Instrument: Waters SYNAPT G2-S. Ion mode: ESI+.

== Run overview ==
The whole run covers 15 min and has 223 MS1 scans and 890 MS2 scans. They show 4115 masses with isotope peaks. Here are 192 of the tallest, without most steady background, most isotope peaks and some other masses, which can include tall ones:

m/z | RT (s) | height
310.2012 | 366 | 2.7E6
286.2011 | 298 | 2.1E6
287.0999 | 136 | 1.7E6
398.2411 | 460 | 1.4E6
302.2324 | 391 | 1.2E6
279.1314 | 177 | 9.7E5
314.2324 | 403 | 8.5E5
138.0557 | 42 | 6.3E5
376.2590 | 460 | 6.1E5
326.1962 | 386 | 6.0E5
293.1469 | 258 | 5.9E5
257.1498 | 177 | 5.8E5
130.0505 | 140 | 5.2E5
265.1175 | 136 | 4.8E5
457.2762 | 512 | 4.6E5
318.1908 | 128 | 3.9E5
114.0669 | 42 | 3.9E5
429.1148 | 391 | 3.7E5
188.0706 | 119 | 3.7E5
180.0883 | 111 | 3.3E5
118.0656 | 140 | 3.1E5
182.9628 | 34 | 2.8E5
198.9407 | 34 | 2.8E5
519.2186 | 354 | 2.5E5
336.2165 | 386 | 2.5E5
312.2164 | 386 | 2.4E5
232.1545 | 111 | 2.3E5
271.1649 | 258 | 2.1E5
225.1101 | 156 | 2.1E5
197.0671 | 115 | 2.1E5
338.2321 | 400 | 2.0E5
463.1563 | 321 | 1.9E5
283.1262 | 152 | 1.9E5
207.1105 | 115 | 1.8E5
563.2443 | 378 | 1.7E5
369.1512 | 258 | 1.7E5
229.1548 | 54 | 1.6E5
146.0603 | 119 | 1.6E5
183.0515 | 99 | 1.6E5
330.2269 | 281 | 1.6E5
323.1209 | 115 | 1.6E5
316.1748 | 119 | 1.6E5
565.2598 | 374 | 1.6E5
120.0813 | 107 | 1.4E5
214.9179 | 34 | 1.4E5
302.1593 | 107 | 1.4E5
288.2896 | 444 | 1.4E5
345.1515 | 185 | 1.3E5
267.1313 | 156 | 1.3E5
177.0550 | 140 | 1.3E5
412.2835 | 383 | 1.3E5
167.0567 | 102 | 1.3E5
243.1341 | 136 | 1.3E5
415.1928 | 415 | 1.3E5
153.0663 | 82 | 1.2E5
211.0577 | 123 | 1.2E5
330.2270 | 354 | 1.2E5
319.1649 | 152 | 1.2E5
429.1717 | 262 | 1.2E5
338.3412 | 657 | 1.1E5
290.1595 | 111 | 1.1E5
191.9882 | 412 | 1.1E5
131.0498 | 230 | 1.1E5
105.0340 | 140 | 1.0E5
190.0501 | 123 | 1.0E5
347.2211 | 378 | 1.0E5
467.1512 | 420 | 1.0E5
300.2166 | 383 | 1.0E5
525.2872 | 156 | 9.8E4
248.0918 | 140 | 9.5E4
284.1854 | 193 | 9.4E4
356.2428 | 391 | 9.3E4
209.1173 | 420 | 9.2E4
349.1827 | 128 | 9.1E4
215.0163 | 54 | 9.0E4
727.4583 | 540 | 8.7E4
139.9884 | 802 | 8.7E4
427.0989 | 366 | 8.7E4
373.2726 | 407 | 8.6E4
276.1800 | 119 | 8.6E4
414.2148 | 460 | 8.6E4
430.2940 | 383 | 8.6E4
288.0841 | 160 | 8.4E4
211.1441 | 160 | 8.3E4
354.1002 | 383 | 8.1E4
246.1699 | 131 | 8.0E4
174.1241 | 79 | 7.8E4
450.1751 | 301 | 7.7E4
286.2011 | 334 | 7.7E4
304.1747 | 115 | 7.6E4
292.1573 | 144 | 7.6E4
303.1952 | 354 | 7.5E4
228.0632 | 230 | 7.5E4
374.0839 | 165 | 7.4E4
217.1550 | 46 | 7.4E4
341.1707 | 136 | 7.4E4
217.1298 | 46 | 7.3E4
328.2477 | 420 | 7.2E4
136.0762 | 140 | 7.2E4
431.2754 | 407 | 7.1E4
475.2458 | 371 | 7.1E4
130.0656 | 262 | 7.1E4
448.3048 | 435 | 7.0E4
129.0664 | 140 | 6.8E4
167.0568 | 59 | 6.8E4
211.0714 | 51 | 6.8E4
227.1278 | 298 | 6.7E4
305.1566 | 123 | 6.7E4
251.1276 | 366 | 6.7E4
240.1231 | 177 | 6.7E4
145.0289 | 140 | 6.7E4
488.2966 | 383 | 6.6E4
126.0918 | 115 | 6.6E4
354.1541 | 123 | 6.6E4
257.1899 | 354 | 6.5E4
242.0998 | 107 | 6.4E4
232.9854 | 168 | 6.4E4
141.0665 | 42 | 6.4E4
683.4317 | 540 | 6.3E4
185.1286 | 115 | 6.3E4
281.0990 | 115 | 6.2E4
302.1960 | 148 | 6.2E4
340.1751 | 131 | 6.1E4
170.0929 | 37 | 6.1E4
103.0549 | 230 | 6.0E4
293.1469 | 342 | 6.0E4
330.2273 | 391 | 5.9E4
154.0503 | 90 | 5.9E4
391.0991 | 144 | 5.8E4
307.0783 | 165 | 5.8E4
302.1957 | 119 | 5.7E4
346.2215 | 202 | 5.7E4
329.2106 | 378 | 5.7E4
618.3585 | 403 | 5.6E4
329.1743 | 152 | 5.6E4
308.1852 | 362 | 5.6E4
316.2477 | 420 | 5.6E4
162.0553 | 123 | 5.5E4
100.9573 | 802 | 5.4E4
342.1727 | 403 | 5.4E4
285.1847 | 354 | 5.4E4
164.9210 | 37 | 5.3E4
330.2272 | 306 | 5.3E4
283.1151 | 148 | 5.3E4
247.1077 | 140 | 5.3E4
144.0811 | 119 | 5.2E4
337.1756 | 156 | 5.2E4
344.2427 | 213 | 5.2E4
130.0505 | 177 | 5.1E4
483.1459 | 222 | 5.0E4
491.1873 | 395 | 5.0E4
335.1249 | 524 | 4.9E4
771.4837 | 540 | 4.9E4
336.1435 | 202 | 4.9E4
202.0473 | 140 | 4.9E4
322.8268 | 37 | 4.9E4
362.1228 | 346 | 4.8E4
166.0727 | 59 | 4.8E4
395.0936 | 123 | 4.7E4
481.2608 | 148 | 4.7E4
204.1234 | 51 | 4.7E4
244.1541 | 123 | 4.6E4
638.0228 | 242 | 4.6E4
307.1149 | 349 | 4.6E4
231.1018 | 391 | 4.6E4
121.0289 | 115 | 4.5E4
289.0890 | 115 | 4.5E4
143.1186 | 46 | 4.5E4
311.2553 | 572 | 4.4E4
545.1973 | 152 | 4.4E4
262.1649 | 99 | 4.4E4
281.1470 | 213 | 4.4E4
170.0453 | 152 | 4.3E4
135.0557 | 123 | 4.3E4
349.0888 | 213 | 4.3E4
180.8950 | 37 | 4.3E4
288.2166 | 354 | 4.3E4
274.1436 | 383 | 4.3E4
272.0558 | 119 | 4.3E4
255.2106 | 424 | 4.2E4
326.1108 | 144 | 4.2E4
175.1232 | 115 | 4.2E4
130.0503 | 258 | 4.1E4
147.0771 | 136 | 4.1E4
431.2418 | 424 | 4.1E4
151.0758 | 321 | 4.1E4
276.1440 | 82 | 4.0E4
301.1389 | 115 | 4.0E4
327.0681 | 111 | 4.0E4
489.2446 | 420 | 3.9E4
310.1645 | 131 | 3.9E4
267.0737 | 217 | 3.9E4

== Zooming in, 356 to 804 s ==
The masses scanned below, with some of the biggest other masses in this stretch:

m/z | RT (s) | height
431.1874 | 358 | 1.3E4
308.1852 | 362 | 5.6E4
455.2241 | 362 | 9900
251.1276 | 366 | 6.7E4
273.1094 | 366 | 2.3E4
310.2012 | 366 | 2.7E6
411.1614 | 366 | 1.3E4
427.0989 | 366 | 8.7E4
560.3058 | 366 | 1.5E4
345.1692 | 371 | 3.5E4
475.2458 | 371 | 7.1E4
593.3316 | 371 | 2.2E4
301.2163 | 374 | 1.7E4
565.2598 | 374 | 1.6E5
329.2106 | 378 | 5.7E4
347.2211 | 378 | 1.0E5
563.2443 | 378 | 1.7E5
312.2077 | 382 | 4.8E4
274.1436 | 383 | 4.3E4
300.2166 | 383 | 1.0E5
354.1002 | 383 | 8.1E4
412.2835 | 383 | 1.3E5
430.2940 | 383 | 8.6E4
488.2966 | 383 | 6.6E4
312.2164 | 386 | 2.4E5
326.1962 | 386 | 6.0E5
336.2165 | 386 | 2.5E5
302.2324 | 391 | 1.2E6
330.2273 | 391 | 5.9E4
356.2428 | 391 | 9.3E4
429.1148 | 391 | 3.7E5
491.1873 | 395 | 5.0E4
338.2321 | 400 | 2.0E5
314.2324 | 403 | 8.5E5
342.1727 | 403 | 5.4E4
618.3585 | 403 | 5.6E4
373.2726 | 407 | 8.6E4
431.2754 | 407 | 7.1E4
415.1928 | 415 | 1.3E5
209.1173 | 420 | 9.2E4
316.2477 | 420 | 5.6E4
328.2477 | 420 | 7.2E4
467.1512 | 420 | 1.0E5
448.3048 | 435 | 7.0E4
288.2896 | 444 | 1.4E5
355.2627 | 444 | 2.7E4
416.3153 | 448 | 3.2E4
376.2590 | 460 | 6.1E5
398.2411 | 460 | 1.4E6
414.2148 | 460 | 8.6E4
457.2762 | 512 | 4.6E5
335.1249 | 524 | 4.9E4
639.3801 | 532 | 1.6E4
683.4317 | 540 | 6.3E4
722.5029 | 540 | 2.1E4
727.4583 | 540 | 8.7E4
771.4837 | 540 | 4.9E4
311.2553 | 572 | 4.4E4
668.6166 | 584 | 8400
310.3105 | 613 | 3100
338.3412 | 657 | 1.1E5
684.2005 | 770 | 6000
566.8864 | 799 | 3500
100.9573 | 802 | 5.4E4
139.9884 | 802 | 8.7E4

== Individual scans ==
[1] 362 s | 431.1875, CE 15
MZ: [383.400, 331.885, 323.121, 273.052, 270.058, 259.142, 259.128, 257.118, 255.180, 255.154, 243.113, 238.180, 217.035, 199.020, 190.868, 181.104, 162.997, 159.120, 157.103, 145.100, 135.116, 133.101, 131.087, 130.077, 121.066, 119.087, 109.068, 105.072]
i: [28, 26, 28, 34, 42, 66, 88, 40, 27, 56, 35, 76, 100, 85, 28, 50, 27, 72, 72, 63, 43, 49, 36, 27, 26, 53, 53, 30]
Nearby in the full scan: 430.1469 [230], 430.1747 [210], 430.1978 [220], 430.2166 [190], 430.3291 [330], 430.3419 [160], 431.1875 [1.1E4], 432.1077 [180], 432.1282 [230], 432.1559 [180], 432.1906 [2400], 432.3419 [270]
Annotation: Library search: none. No confident formula. Precursor loses C6H8O6 to 255.154. By mass alone: 121.066 C8H9O+.

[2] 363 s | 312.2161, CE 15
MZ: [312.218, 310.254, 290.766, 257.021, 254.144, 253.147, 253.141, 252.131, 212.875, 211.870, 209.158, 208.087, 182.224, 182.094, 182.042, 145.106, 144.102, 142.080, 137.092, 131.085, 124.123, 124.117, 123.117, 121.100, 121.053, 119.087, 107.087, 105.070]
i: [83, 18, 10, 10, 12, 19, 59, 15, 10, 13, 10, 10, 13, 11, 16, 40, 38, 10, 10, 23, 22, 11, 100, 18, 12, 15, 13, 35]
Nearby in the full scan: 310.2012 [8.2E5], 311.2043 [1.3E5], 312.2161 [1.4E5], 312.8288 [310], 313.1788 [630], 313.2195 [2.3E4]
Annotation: Tentative composition C17H30NO4+.

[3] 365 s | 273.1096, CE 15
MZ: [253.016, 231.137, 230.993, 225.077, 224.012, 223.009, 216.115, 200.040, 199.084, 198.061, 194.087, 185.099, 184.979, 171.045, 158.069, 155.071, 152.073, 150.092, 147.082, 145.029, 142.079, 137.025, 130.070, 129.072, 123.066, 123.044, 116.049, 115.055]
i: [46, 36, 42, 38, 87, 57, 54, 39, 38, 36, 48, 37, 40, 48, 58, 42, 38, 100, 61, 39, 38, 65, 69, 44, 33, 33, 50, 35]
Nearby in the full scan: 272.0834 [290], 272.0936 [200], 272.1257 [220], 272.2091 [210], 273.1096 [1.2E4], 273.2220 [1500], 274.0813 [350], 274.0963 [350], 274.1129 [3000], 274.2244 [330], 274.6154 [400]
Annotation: Tentative composition C14H18NaO4+. This ion alone may not settle the call. Some main peaks are unassigned, so the spectrum may be mixed.

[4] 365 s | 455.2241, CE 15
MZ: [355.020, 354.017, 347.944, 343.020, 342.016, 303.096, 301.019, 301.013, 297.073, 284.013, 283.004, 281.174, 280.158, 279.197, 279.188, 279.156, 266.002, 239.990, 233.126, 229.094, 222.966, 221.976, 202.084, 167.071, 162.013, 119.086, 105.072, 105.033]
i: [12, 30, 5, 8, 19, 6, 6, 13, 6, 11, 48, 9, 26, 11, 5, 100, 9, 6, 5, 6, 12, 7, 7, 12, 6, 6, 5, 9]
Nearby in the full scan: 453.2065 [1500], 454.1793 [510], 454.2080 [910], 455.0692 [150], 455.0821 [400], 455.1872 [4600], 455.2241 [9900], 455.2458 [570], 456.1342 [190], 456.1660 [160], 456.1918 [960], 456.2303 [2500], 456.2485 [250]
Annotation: Tentative composition C21H36NaO9+. A better scan would help confirm this. Some main peaks are unassigned, so the spectrum may be mixed.

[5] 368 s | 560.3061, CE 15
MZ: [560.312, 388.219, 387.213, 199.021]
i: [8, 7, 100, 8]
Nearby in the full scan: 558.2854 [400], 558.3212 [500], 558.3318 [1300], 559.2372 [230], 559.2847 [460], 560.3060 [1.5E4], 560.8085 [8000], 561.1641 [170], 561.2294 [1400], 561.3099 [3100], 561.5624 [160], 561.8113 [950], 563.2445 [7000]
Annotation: Tentative composition C27H46NO11+. This ion alone may not settle the call.

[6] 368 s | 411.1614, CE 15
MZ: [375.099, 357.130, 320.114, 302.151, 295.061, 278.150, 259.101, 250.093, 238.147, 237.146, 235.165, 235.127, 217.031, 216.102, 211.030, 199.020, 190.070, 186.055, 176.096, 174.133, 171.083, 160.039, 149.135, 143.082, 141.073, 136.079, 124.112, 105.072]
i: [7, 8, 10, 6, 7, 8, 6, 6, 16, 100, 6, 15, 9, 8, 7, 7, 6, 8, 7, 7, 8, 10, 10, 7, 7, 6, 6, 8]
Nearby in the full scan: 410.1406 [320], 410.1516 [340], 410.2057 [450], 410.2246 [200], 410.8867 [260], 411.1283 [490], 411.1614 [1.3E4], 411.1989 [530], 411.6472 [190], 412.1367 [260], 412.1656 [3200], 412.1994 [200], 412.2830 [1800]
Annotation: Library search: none. No confident formula. Precursor loses C6H8O6 to 235.127. By mass alone: 124.112 C8H14N+.

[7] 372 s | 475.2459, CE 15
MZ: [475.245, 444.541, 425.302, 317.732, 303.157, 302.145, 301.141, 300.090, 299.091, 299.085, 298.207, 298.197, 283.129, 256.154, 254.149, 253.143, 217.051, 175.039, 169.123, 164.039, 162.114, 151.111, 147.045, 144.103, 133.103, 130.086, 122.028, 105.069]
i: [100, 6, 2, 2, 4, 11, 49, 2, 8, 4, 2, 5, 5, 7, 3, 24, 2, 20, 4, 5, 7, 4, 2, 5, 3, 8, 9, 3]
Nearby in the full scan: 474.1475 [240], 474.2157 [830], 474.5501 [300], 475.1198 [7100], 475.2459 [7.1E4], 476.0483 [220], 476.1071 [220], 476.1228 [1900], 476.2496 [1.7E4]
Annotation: Ion C22H39N2O7S+, likely [M+H]+ of C22H38N2O7S; structure open. A better scan would help confirm this.
Peak formulas, by exact mass:
  105.069 = C8H9+
  122.028 = C3H8NO2S+
  130.086 = C6H12NO2+
  133.103 = C10H13+
  144.103 = C7H14NO2+
  147.045 = C9H7O2+
  151.111 = C10H15O+
  162.114 = C7H16NO3+
  164.039 = C5H10NO3S+
  169.123 = C10H17O2+
  175.039 = C10H7O3+
  253.143 = C14H21O4+
  256.154 = C13H22NO4+
  283.129 = C13H19N2O5+ (C9H20O2S lost)
  299.085 = C12H15N2O7+
  299.091 = C9H19N2O7S+ (C13H20 lost)
  300.090 = C13H18NO5S+ (C9H21NO2 lost)
  303.157 = C13H23N2O6+ (C9H16OS lost)
  475.245 = C22H39N2O7S+ (precursor)
Chance of each structure for C22H38N2O7S [M+H]+:
  CCCCCC=CC(CC(=O)OC(CC(=O)[O-])C[N+](C)(C)C)SCC(NC(C)=O)C(=O)O (in silico): 0.12
  none of these: 0.88

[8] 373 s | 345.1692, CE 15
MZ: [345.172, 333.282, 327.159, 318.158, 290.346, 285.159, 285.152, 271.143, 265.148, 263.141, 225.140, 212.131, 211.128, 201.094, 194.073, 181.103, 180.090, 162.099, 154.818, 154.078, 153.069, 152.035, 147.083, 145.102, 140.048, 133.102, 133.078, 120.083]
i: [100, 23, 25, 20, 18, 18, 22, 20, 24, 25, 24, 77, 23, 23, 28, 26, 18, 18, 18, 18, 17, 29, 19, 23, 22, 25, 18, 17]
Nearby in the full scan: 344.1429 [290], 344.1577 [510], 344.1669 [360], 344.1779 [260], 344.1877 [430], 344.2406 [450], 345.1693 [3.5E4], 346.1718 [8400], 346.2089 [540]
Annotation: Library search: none. No confident formula. Precursor loses H2O to 327.159, HCN to 318.158. By mass alone: 145.102 C11H13+, 133.102 C10H13+.

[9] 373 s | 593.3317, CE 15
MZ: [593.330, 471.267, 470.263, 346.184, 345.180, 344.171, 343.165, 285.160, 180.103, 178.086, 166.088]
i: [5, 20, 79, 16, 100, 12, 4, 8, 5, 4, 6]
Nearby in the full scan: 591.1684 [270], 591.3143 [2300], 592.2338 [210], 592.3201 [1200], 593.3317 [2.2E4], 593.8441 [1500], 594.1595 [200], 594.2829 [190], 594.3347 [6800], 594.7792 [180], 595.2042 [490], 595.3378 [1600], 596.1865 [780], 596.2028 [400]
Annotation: Ion C33H45N4O6+, likely [M+H]+ of C33H44N4O6; structure open. Likely class: Tetrapyrroles and derivatives.
Peak formulas, by exact mass:
  166.088 = C9H12NO2+
  178.086 = C10H12NO2+
  180.103 = C10H14NO2+
  285.160 = C17H21N2O2+
  343.165 = C19H23N2O4+
  345.180 = C19H25N2O4+
  470.263 = C26H36N3O5+ (C7H9NO lost)
  593.330 = C33H45N4O6+ (precursor)
Chance of each structure for C33H44N4O6 [M+H]+:
  Urobilinogen, CCC1=C(C)C(Cc2[nH]c(Cc3[nH]c(CC4NC(=O)C(C)=C4CC)c(C)c3CCC(=O)O)c(CCC(=O)O)c2C)NC1=O: 0.49
  CCC1=C(C)C(Cc2[nH]c(Cc3[nH]c(CC4NC(=O)C(CC)=C4C)c(C)c3CCC(=O)O)c(CCC(=O)O)c2C)NC1=O: 0.03
  CCC=C(C)C(Cc1[nH]c(C=C2N=C(CC3NC(=O)C(C)=C3CC)C(C)=C2CCC(=O)O)c(CCC(=O)O)c1C)NC=O: 0.03
  none of these: 0.45

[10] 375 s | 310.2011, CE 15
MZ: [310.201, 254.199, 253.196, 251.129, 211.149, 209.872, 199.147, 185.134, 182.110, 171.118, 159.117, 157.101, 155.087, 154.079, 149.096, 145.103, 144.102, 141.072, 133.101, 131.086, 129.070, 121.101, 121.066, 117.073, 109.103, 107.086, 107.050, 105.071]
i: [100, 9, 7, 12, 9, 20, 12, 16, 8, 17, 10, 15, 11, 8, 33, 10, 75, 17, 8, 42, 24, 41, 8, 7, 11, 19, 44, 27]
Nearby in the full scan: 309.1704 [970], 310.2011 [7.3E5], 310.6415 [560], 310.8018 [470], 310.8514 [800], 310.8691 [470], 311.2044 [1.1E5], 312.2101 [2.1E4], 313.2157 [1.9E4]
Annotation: Tentative composition C17H28NO4+.
Peak formulas, by exact mass:
  105.071 = C8H9+
  107.050 = C7H7O+
  107.086 = C8H11+
  121.101 = C9H13+ (C8H15NO4 lost)
  129.070 = C10H9+
  131.086 = C10H11+ (C7H17NO4 lost)
  133.101 = C10H13+ (C7H15NO4 lost)
  144.102 = C7H14NO2+ (C10H14O2 lost)
  149.096 = C10H13O+ (C7H15NO3 lost)
  155.087 = C12H11+
  157.101 = C12H13+
  159.117 = C12H15+ (C5H13NO4 lost)
  199.147 = C15H19+
  211.149 = C16H19+
  251.129 = C14H19O4+ (C3H9N lost)
  310.201 = C17H28NO4+ (precursor)

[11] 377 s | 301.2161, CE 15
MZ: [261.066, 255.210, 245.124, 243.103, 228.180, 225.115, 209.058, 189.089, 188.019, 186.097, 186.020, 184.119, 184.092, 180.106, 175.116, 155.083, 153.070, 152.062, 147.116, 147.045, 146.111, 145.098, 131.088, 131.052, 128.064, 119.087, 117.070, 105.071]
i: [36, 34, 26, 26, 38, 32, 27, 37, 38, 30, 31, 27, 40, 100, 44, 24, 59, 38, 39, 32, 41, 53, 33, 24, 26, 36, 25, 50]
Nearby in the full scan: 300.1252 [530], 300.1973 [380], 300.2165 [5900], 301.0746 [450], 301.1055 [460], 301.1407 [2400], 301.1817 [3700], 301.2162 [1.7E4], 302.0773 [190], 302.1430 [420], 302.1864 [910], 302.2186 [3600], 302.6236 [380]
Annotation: Tentative composition C20H29O2+. Some main peaks are unassigned, so the spectrum may be mixed.

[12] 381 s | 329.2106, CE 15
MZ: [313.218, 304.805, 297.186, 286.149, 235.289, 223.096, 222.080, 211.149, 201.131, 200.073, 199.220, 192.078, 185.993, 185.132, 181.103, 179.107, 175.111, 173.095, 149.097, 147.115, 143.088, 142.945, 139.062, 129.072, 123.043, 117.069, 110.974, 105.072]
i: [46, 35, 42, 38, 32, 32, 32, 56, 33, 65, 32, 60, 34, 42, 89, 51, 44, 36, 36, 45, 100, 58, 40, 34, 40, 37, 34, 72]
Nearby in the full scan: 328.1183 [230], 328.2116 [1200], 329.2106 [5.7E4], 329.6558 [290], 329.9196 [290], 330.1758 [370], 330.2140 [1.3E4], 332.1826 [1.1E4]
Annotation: Tentative composition C21H29O3+. Some main peaks are unassigned, so the spectrum may be mixed.

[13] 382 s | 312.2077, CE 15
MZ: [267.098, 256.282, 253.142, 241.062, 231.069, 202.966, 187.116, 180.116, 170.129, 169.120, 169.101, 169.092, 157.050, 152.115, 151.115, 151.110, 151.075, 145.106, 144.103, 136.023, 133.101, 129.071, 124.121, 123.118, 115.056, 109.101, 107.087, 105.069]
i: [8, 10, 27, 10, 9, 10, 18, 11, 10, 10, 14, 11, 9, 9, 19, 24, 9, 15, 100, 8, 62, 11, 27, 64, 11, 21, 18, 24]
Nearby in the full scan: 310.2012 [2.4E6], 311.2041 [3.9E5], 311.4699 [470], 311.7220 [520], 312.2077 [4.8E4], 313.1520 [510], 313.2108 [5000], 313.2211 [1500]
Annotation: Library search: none. No confident formula. By mass alone: 169.101 C13H13+, 129.071 C10H9+, 123.118 C9H15+, 107.087 C8H11+.

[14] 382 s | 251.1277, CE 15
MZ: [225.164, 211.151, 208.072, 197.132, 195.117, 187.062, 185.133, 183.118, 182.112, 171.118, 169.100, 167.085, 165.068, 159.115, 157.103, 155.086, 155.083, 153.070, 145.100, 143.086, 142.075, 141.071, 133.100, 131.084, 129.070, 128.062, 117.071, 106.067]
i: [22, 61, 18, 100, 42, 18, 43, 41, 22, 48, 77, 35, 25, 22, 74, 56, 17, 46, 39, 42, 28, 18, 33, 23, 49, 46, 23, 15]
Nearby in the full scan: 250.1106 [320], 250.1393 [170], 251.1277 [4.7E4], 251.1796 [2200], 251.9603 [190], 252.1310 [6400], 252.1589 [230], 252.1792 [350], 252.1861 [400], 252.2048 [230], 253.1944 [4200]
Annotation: Elutes with scan 10, which has this ion among its fragments, so it may be a piece broken off in the ion source. From this scan alone: Ion formula C14H19O4+; adduct and structure open. A better scan would help confirm this.
Peak formulas, by exact mass:
  117.071 = C9H9+ (C5H10O4 lost)
  129.070 = C10H9+ (C4H10O4 lost)
  131.084 = C10H11+ (C4H8O4 lost)
  133.100 = C10H13+ (C4H6O4 lost)
  141.071 = C11H9+
  143.086 = C11H11+ (C3H8O4 lost)
  145.100 = C11H13+ (C3H6O4 lost)
  153.070 = C12H9+
  155.086 = C12H11+
  157.103 = C12H13+ (C2H6O4 lost)
  167.085 = C13H11+
  169.100 = C13H13+
  171.118 = C13H15+ (CH4O4 lost)

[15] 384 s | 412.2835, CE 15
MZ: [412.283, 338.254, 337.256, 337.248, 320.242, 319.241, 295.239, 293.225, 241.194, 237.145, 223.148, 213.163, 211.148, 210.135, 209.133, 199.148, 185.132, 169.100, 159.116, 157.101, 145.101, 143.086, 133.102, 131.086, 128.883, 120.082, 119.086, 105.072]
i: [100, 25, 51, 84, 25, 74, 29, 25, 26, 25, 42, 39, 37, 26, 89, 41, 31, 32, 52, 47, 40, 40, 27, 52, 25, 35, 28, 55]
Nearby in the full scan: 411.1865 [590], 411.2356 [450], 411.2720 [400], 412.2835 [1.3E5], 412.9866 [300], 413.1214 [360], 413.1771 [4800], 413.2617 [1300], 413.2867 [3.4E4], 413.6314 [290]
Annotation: Tentative composition C26H38NO3+.
Peak formulas, by exact mass:
  119.086 = C9H11+
  120.082 = C8H10N+
  131.086 = C10H11+
  133.102 = C10H13+
  143.086 = C11H11+
  145.101 = C11H13+
  157.101 = C12H13+
  159.116 = C12H15+
  169.100 = C13H13+
  185.132 = C14H17+
  199.148 = C15H19+
  209.133 = C16H17+
  211.148 = C16H19+
  213.163 = C16H21+ (C10H17NO3 lost)
  223.148 = C17H19+ (C9H19NO3 lost)
  241.194 = C18H25+ (C8H13NO3 lost)
  293.225 = C22H29+ (C4H9NO3 lost)
  319.241 = C24H31+ (C2H7NO3 lost)
  337.256 = C24H33O+ (C2H5NO2 lost)
  412.283 = C26H38NO3+ (precursor)

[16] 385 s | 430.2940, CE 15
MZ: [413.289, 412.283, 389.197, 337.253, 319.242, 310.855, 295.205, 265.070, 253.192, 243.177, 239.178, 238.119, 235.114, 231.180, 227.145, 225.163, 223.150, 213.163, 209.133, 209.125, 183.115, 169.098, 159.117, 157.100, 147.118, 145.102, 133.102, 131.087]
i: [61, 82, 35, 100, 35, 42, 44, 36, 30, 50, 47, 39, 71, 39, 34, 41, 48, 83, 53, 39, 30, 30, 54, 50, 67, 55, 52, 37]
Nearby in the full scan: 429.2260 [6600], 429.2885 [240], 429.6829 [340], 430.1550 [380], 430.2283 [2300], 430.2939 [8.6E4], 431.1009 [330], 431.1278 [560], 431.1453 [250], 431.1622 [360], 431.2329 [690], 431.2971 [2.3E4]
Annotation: Ion C26H40NO4+, likely [M+H-2H2O]+ of C26H43NO6; structure open. Likely class: Steroids and steroid derivatives.
Peak formulas, by exact mass:
  131.087 = C10H11+
  133.102 = C10H13+
  145.102 = C11H13+
  147.118 = C11H15+
  159.117 = C12H15+
  183.115 = C14H15+
  209.133 = C16H17+
  213.163 = C16H21+
  225.163 = C17H21+
  227.145 = C16H19O+
  235.114 = C17H15O+
  239.178 = C18H23+ (C8H17NO4 lost)
  295.205 = C21H27O+ (C5H13NO3 lost)
  319.242 = C24H31+
  337.253 = C24H33O+ (C2H7NO3 lost)
  412.283 = C26H38NO3+ (H2O lost)
Chance of each structure:
  glycocholic acid, CC(CCC(=O)NCC(=O)O)C1CCC2C3C(O)CC4CC(O)CCC4(C)C3CC(O)C12C as [M+H-2H2O]+: 0.14
  CC(CCC(=O)NCC(=O)O)C1CCC2C3CCC4CC(=O)CCC4(C)C3CC(O)C12C as [M+H-H2O]+ (in silico): 0.12
  none of these: 0.74

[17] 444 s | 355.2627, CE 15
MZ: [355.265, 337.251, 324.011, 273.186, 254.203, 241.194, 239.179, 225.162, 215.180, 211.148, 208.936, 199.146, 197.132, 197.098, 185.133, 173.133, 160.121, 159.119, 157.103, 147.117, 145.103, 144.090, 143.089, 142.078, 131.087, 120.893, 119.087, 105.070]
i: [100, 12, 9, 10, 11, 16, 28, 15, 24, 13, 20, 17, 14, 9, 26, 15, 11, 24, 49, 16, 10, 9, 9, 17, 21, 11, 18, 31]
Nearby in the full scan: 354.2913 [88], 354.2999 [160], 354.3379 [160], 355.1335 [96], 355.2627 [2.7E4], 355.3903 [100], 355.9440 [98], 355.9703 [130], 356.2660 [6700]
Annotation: Ion formula C24H35O2+; adduct and structure open.
Peak formulas, by exact mass:
  105.070 = C8H9+
  119.087 = C9H11+
  131.087 = C10H11+
  147.117 = C11H15+
  157.103 = C12H13+ (C12H22O2 lost)
  173.133 = C13H17+ (C11H18O2 lost)
  185.133 = C14H17+ (C10H18O2 lost)
  197.098 = C14H13O+ (C10H22O lost)
  197.132 = C15H17+ (C9H18O2 lost)
  211.148 = C16H19+ (C8H16O2 lost)
  215.180 = C16H23+ (C8H12O2 lost)
  225.162 = C17H21+ (C7H14O2 lost)
  239.179 = C18H23+ (C6H12O2 lost)
  241.194 = C18H25+ (C6H10O2 lost)
  273.186 = C18H25O2+ (C6H10 lost)
  337.251 = C24H33O+ (H2O lost)
  355.265 = C24H35O2+ (precursor)

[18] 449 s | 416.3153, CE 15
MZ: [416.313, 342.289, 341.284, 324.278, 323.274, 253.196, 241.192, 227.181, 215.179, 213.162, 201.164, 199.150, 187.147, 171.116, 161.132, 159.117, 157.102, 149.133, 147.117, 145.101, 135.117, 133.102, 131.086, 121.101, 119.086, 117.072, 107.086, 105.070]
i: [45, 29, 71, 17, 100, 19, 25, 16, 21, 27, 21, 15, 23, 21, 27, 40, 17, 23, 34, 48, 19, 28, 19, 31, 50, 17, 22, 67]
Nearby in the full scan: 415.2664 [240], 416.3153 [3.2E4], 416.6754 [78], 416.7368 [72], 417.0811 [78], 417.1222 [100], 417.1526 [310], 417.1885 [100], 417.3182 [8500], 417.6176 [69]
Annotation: Ion formula C26H42NO3+; adduct and structure open. Likely class: Steroids and steroid derivatives.
Peak formulas, by exact mass:
  105.070 = C8H9+
  107.086 = C8H11+
  119.086 = C9H11+
  121.101 = C9H13+
  131.086 = C10H11+
  133.102 = C10H13+
  135.117 = C10H15+
  145.101 = C11H13+
  147.117 = C11H15+
  149.133 = C11H17+
  157.102 = C12H13+
  159.117 = C12H15+
  161.132 = C12H17+
  171.116 = C13H15+
  187.147 = C14H19+
  199.150 = C15H19+
  201.164 = C15H21+
  213.162 = C16H21+
  215.179 = C16H23+
  227.181 = C17H23+ (C9H19NO3 lost)
  253.196 = C19H25+ (C7H17NO3 lost)
  323.274 = C24H35+ (C2H7NO3 lost)
  341.284 = C24H37O+ (C2H5NO2 lost)
  416.313 = C26H42NO3+ (precursor)

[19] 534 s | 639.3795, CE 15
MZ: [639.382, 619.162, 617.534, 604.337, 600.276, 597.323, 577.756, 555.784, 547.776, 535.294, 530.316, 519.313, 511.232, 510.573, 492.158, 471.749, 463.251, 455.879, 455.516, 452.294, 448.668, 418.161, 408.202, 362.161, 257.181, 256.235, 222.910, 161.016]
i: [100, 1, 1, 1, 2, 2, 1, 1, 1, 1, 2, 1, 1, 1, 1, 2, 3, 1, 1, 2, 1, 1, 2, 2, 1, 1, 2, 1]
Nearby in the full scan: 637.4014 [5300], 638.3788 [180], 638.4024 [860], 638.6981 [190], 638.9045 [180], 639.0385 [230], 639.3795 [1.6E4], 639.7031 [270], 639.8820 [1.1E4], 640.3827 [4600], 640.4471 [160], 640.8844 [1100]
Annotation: Reads as multiply charged ion. This ion alone may not settle the call.

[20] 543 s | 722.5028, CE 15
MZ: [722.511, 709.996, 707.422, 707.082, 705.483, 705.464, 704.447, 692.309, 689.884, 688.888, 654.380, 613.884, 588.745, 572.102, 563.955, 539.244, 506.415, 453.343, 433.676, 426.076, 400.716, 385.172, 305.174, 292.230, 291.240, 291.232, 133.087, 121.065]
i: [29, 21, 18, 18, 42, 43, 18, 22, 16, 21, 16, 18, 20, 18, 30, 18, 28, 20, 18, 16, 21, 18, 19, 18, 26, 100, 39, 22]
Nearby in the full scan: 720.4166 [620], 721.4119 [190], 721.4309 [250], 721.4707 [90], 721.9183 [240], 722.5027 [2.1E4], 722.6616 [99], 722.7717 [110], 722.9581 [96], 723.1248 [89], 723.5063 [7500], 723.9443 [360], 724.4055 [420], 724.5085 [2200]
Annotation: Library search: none. Ranked ion formulas (unconfirmed): C37H72NO12+ 0.29.

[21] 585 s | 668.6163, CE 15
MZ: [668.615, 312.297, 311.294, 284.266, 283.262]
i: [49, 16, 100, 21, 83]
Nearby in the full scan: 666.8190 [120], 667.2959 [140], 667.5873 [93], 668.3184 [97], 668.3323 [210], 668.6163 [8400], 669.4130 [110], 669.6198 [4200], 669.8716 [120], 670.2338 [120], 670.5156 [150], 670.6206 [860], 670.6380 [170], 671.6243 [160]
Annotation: Tentative composition C41H82NO5+.
Peak formulas, by exact mass:
  283.262 = C18H35O2+
  311.294 = C20H39O2+
  668.615 = C41H82NO5+ (precursor)

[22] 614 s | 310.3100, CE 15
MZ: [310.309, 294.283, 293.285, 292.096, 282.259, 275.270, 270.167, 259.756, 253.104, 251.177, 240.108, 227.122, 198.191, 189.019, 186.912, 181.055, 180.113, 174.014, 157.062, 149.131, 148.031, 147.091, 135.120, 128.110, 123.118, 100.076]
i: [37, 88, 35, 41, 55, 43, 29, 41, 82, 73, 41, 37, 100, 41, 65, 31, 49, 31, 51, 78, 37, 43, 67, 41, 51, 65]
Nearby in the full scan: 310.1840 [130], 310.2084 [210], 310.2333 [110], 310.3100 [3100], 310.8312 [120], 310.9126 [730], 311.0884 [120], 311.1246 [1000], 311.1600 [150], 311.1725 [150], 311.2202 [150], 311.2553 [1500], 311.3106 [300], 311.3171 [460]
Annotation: Tentative composition C20H40NO+. This spectrum alone may not be enough to confirm it. Some main peaks are unassigned, so the spectrum may be mixed.

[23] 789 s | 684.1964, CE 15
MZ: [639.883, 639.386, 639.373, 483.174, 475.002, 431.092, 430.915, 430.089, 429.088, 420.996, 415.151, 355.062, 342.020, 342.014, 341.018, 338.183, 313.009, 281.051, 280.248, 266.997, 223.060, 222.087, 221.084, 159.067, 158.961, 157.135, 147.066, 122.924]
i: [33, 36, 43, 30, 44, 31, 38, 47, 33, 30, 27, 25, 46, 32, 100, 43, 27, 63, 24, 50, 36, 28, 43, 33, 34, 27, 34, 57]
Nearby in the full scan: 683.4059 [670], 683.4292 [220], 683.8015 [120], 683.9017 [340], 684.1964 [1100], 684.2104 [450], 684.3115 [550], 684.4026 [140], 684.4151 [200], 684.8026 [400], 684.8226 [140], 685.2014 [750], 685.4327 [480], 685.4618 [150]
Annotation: Reads as siloxane background ion. A better scan would help confirm this. The spectrum may be mixed.

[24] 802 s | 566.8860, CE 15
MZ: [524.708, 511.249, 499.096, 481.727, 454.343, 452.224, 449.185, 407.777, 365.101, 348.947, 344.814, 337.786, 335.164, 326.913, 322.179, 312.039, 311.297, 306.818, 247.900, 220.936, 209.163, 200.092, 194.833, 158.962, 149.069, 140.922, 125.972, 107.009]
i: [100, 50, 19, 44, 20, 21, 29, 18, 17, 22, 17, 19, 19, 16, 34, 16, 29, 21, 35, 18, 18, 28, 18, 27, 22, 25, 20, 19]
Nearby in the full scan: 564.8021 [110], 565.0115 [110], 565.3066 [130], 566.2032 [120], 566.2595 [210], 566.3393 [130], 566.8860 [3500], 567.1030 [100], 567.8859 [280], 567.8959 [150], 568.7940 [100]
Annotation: Reads as salt cluster ion. A better scan would help confirm this.

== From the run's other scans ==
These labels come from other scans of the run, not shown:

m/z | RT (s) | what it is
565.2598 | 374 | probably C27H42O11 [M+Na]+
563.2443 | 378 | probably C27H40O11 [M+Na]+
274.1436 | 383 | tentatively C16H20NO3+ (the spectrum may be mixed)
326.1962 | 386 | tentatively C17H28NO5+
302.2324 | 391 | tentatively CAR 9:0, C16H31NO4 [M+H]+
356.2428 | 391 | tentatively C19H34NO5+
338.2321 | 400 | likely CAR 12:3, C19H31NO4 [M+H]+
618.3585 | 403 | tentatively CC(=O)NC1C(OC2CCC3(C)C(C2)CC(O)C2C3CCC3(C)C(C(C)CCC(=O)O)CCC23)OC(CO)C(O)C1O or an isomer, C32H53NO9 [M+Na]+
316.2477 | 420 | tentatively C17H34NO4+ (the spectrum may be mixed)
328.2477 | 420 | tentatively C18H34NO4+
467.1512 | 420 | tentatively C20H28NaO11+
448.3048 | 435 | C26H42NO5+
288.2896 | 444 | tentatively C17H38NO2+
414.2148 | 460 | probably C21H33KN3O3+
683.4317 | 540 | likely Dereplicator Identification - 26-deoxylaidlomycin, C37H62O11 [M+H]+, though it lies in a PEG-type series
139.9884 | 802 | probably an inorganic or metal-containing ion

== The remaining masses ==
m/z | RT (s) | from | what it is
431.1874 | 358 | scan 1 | unassigned
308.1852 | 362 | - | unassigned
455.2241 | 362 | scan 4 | tentatively C21H36NaO9+ (the spectrum may be mixed)
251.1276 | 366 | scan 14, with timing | C14H19O4+, probably an in-source fragment of the molecule that gives 310.2012 (tentatively C17H28NO4+)
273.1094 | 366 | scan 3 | tentatively C14H18NaO4+ (the spectrum may be mixed)
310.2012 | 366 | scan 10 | tentatively C17H28NO4+
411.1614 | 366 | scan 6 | unassigned
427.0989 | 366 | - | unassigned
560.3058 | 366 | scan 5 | tentatively C27H46NO11+
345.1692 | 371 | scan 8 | unassigned
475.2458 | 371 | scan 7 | probably C22H38N2O7S [M+H]+
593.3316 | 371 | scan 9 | probably C33H44N4O6 [M+H]+
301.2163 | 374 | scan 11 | tentatively C20H29O2+ (the spectrum may be mixed)
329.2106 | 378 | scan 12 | tentatively C21H29O3+ (the spectrum may be mixed)
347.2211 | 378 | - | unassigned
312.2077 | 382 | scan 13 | unassigned
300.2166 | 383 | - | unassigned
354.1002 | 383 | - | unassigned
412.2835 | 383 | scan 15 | tentatively C26H38NO3+
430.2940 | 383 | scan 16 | probably C26H43NO6 [M+H-2H2O]+
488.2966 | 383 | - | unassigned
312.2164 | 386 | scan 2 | tentatively C17H30NO4+
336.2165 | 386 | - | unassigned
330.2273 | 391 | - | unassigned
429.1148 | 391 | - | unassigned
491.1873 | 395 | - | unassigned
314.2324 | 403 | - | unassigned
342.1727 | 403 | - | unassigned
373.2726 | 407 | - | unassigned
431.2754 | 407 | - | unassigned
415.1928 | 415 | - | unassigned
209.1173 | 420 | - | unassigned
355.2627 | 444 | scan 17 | C24H35O2+
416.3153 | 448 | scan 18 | C26H42NO3+
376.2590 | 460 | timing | probably [M+H]+ of the molecule that gives 414.2148 (C21H33N3O3)
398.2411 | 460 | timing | probably [M+Na]+ of the molecule that gives 414.2148 (C21H33N3O3)
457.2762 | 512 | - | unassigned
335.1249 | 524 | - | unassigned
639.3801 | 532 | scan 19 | probably a multiply charged ion, in a PEG-type series, so probably a contaminant
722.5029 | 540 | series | likely a PEG-type polymer or detergent, in a series with steps of C2H4O
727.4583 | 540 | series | likely a PEG-type polymer or detergent, in a series with steps of C2H4O
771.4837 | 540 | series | likely a PEG-type polymer or detergent, in a series with steps of C2H4O
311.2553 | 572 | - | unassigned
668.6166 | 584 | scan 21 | tentatively C41H82NO5+
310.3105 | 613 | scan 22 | tentatively C20H40NO+ (the spectrum may be mixed)
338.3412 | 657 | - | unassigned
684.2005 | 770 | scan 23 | probably a siloxane background ion
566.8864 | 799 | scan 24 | probably a salt cluster ion
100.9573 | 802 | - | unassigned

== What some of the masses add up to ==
- At 460 s, 3 masses probably come from one molecule, C21H33N3O3: 414.2148 [M+K]+, 376.2590 [M+H]+ and 398.2411 [M+Na]+.